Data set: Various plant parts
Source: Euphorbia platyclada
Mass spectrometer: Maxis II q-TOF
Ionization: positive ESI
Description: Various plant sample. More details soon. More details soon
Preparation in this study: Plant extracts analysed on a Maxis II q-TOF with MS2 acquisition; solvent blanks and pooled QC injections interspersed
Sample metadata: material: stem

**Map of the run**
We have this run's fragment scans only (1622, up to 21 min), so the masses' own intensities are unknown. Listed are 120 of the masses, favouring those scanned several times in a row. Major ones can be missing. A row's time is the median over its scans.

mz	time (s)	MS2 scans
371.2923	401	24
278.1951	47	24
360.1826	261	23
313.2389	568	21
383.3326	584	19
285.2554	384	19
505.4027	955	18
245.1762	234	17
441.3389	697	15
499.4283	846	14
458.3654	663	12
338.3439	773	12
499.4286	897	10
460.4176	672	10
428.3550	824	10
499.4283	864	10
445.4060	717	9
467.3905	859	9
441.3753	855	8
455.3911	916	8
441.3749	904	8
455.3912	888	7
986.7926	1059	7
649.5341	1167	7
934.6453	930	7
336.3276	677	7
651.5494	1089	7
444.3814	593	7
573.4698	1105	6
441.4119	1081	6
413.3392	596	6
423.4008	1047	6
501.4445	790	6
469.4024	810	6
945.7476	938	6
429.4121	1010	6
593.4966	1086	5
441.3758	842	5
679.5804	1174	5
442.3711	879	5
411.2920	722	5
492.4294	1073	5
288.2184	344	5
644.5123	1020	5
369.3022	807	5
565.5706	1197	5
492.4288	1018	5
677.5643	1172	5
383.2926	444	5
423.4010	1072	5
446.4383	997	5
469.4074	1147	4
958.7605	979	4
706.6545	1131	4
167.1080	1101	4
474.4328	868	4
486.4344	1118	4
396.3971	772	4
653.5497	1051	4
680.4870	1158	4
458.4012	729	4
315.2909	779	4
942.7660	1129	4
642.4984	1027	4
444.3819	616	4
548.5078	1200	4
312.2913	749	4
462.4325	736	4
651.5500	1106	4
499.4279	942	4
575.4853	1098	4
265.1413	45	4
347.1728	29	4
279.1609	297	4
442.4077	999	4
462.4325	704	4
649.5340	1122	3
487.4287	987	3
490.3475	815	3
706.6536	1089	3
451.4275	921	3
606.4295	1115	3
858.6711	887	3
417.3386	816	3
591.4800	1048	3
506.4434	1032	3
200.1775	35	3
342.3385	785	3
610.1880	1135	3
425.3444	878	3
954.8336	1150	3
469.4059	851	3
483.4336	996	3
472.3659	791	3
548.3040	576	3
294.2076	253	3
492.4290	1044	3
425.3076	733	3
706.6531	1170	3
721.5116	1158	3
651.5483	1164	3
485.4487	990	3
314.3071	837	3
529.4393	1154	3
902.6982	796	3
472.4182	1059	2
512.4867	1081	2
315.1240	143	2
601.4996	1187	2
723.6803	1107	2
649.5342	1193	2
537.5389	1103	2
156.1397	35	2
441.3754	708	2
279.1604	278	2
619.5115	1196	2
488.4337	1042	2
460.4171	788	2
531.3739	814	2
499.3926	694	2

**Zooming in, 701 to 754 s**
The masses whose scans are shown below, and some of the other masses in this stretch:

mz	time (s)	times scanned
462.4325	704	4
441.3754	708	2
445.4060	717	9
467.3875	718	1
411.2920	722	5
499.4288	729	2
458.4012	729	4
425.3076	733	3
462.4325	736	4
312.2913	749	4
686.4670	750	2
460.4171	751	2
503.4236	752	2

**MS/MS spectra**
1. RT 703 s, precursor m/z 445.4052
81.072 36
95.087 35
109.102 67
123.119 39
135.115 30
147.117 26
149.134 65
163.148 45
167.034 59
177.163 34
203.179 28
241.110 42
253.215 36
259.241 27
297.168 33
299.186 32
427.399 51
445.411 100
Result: Fragments with one fitting formula: 95.087 C7H11+, 81.072 C6H9+. No confident formula. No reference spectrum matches.

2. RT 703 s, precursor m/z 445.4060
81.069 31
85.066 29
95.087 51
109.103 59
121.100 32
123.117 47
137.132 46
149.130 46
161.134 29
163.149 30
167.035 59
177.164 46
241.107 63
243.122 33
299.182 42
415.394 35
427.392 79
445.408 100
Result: Mass differences fit H2O to 427.392, CH2O to 415.394. Assigned product ions: 427.392 C30H51O+, 109.103 C8H13+, 95.087 C7H11+. Ion formula probably C30H53O2+. Confidence 0.69.

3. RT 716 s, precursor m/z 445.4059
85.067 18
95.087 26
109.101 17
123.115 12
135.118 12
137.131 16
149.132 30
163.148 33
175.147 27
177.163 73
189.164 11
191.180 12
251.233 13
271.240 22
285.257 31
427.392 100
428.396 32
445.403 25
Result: Mass differences fit H2O to 427.392. Fragment formulas: 427.392 C30H51O+, 285.257 C21H33+, 271.240 C20H31+, 177.163 C13H21+, 175.147 C13H19+, 95.087 C7H11+. Ion formula probably C30H53O2+. Confidence 0.81.

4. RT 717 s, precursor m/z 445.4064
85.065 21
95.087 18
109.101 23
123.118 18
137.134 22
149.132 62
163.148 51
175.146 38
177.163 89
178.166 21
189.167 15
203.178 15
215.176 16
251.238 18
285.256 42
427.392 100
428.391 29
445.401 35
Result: Mass differences fit H2O to 427.392. Ion formula probably C30H53O2+. Confidence 0.81.

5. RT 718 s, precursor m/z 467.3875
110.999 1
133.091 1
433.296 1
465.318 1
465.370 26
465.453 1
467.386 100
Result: The ion is C30H52NaO2+. This ion alone may not settle the call.

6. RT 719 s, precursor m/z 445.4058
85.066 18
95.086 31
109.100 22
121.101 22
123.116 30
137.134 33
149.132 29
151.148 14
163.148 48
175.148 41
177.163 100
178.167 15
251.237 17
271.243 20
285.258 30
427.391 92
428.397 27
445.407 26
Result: The ion is C30H53O2+. Confidence 0.98. Class: Prenol lipids. This scan alone may not settle the call.

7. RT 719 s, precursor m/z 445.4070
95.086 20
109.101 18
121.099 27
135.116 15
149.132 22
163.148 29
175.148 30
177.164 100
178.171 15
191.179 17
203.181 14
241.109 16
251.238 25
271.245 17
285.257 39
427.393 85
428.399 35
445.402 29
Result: Mass differences fit H2O to 427.393. Assigned ions: 427.393 C30H51O+, 177.164 C13H21+. Ion formula probably C30H53O2+. Confidence 0.81.

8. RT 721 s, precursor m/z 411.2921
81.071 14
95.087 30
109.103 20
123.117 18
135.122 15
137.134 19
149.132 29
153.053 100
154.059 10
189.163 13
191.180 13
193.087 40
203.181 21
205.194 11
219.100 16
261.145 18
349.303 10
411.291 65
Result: Peaks explained: 193.087 C11H13O3+, 153.053 C8H9O3+, 109.103 C8H13+, 95.087 C7H11+. Ion formula probably C27H39O3+. Confidence 0.81.

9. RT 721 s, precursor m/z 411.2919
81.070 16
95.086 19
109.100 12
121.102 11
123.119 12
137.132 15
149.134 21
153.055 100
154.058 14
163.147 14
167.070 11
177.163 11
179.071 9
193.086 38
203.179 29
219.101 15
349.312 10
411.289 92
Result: Assigned product ions: 219.101 C13H15O3+, 193.086 C11H13O3+, 153.055 C8H9O3+, 137.132 C10H17+, 95.086 C7H11+, 81.070 C6H9+. Ion formula probably C27H39O3+. Confidence 0.81.

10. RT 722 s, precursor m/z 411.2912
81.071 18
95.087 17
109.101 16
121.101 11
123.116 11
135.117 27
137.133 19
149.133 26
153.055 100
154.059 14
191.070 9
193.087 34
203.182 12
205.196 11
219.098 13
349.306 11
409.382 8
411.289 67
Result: Fragment formulas: 193.087 C11H13O3+, 153.055 C8H9O3+, 137.133 C10H17+, 81.071 C6H9+. Ion formula probably C27H39O3+. Confidence 0.81.

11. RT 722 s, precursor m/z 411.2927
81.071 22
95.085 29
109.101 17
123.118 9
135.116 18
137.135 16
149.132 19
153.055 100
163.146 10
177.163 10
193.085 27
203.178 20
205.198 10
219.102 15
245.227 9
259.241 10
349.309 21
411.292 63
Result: Assigned product ions: 193.085 C11H13O3+, 153.055 C8H9O3+, 95.085 C7H11+, 81.071 C6H9+. Ion formula probably C27H39O3+. Confidence 0.81.

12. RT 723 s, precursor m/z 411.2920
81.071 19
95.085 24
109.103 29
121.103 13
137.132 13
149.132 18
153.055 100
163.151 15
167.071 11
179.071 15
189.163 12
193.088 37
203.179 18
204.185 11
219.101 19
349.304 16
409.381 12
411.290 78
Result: Assigned ions: 219.101 C13H15O3+, 193.088 C11H13O3+, 153.055 C8H9O3+, 109.103 C8H13+, 95.085 C7H11+, 81.071 C6H9+. Ion formula probably C27H39O3+. Confidence 0.81.

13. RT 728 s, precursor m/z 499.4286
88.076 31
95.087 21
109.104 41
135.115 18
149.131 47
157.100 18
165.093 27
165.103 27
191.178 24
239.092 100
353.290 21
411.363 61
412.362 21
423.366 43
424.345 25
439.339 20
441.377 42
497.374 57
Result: Ion formula probably C32H55N2O2+. This ion alone may not settle the call.

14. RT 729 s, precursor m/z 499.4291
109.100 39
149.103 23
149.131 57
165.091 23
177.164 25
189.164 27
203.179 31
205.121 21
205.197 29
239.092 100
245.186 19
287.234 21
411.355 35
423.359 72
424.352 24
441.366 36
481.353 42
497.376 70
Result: No confident formula. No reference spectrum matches.

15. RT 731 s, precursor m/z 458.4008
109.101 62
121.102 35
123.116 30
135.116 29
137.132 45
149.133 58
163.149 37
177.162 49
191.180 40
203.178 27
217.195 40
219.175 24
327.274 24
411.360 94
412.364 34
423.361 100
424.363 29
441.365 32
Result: Peaks explained: 423.361 C30H47O+, 411.360 C29H47O+, 217.195 C16H25+, 177.162 C13H21+, 137.132 C10H17+, 109.101 C8H13+. The ion is C30H52NO2+. Confidence 1.00.

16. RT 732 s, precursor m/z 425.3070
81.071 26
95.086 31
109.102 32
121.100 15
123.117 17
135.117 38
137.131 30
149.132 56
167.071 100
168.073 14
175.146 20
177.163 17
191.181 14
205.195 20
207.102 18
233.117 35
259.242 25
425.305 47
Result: Fragments: 233.117 C14H17O3+, 167.071 C9H11O3+, 137.131 C10H17+, 109.102 C8H13+, 95.086 C7H11+, 81.071 C6H9+. The ion is C28H41O3+. Confidence 1.00.
Possible structures for C28H40O3 [M+H]+ (probability): COC1=CC(=O)C(C)=C(CC=C(C)CCC=C(C)CCC=C(C)CCC=C(C)C)C1=O, p=26%; something else, p=74%

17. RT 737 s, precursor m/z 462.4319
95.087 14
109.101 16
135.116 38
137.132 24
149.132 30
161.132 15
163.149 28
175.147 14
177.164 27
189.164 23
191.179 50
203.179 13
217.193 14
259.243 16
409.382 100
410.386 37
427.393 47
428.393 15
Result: Assigned ions: 427.393 C30H51O+, 409.382 C30H49+, 177.164 C13H21+, 137.132 C10H17+. Ion C30H56NO2+, likely [M+NH4]+ of C30H52O2; structure open. Confidence 0.95.

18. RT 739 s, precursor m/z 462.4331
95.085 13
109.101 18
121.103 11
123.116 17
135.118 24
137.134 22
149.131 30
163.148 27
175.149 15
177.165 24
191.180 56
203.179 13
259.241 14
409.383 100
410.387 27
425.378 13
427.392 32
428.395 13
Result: Ion C30H56NO2+, likely [M+NH4]+ of C30H52O2; structure open. This scan alone may not settle the call. Confidence 0.86.

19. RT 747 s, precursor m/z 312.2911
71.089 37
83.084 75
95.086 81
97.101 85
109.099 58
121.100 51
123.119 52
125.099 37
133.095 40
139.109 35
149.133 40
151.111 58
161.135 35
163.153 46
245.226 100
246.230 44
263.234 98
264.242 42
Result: Assigned product ions: 245.226 C18H29+, 97.101 C7H13+, 95.086 C7H11+. Ion formula probably C19H38NO2+. Confidence 0.55.
Possible structures for C19H37NO2 [M+H]+ (probability): [(Z)-octadec-9-enyl] carbamate, CCCCCCCCC=CCCCCCCCCOC(N)=O, p=7%; aminomethyl (Z)-octadec-9-enoate, CCCCCCCCC=CCCCCCCCC(=O)OCN, p=3%; something else, p=90%

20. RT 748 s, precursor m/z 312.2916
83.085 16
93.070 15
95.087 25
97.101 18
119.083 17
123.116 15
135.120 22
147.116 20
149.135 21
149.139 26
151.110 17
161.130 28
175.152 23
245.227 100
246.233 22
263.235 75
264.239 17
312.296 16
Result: The ion is C19H38NO2+. This scan alone may not settle the call. Confidence 0.92.

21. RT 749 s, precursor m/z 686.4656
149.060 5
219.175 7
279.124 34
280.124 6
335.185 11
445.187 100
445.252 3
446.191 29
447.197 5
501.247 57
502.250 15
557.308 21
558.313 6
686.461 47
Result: Assigned product ions: 501.247 C28H37O8+, 445.187 C24H29O8+. Ion C40H64NO8+, likely [M+NH4]+ of C40H60O8; structure open. Confidence 0.74.
Possible structures for C40H60O8 [M+NH4]+ (probability): CC(C)(C)c1cc(CCC(=O)OCC2(COC(=O)CCc3cc(C(C)(C)C)c(O)c(C(C)(C)C)c3)COCOC2)cc(C(C)(C)C)c1O (in silico), p=17%; something else, p=83%

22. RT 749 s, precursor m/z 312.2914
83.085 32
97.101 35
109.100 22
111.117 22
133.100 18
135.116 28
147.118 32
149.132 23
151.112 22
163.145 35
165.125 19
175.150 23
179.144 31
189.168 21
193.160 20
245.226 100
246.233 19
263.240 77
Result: The ion is C19H38NO2+. This scan alone may not settle the call. Confidence 0.91.

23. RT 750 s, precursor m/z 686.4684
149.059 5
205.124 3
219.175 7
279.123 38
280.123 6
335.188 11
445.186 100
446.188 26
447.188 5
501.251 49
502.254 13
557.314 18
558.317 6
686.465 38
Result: Ion C40H64NO8+, likely [M+NH4]+ of C40H60O8; structure open. This scan alone may not settle the call. Confidence 0.71.
Possible structures for C40H60O8 [M+NH4]+ (probability): CC(C)(C)c1cc(CCC(=O)OCC2(COC(=O)CCc3cc(C(C)(C)C)c(O)c(C(C)(C)C)c3)COCOC2)cc(C(C)(C)C)c1O (in silico), p=12%; something else, p=88%

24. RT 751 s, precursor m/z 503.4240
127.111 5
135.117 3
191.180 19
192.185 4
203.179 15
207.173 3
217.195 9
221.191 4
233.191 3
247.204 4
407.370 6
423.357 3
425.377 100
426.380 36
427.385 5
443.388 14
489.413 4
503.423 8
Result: Mass differences fit C6H6 to 425.377. Ranked ion formulas (unconfirmed): C31H55N2O3+, score 0.14. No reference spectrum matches.

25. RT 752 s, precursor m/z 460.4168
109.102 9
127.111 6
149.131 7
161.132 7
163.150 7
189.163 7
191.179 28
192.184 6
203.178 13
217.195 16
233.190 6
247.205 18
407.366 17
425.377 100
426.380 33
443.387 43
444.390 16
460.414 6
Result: Assigned ions: 443.387 C30H51O2+, 425.377 C30H49O+, 407.366 C30H47+, 247.205 C17H27O+, 217.195 C16H25+, 109.102 C8H13+. Ion C30H54NO2+, likely [M+NH4]+ of C30H50O2; structure open. Confidence 0.97.

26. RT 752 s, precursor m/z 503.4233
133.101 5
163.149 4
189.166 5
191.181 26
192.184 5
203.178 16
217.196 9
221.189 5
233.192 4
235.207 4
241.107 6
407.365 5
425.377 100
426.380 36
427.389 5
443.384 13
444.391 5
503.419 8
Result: Mass differences fit C6H6 to 425.377. Ranked ion formulas (unconfirmed): C31H55N2O3+, score 0.36. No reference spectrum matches.

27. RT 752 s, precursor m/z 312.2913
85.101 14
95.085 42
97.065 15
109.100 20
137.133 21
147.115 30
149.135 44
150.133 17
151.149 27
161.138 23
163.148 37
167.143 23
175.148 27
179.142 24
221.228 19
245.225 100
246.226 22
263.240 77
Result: Mass differences fit C3H9NO2 to 221.228. Assigned ions: 263.240 C18H31O+, 245.225 C18H29+, 167.143 C11H19O+, 151.149 C11H19+, 137.133 C10H17+, 95.085 C7H11+. Ion formula probably C19H38NO2+. Confidence 0.57.

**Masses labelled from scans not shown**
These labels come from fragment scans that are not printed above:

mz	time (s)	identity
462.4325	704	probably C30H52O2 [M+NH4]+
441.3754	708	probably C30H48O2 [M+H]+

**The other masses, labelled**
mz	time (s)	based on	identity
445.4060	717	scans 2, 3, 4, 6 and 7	tentatively C30H53O2+
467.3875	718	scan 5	probably C30H52NaO2+
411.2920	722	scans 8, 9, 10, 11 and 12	tentatively C27H39O3+
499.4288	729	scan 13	tentatively C32H55N2O2+
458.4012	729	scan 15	C30H52NO2+
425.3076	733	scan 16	C28H41O3+
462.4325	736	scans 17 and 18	probably C30H52O2 [M+NH4]+
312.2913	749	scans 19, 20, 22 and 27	tentatively C19H38NO2+
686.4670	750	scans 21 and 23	probably C40H60O8 [M+NH4]+
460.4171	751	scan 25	probably C30H50O2 [M+NH4]+
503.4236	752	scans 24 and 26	not assigned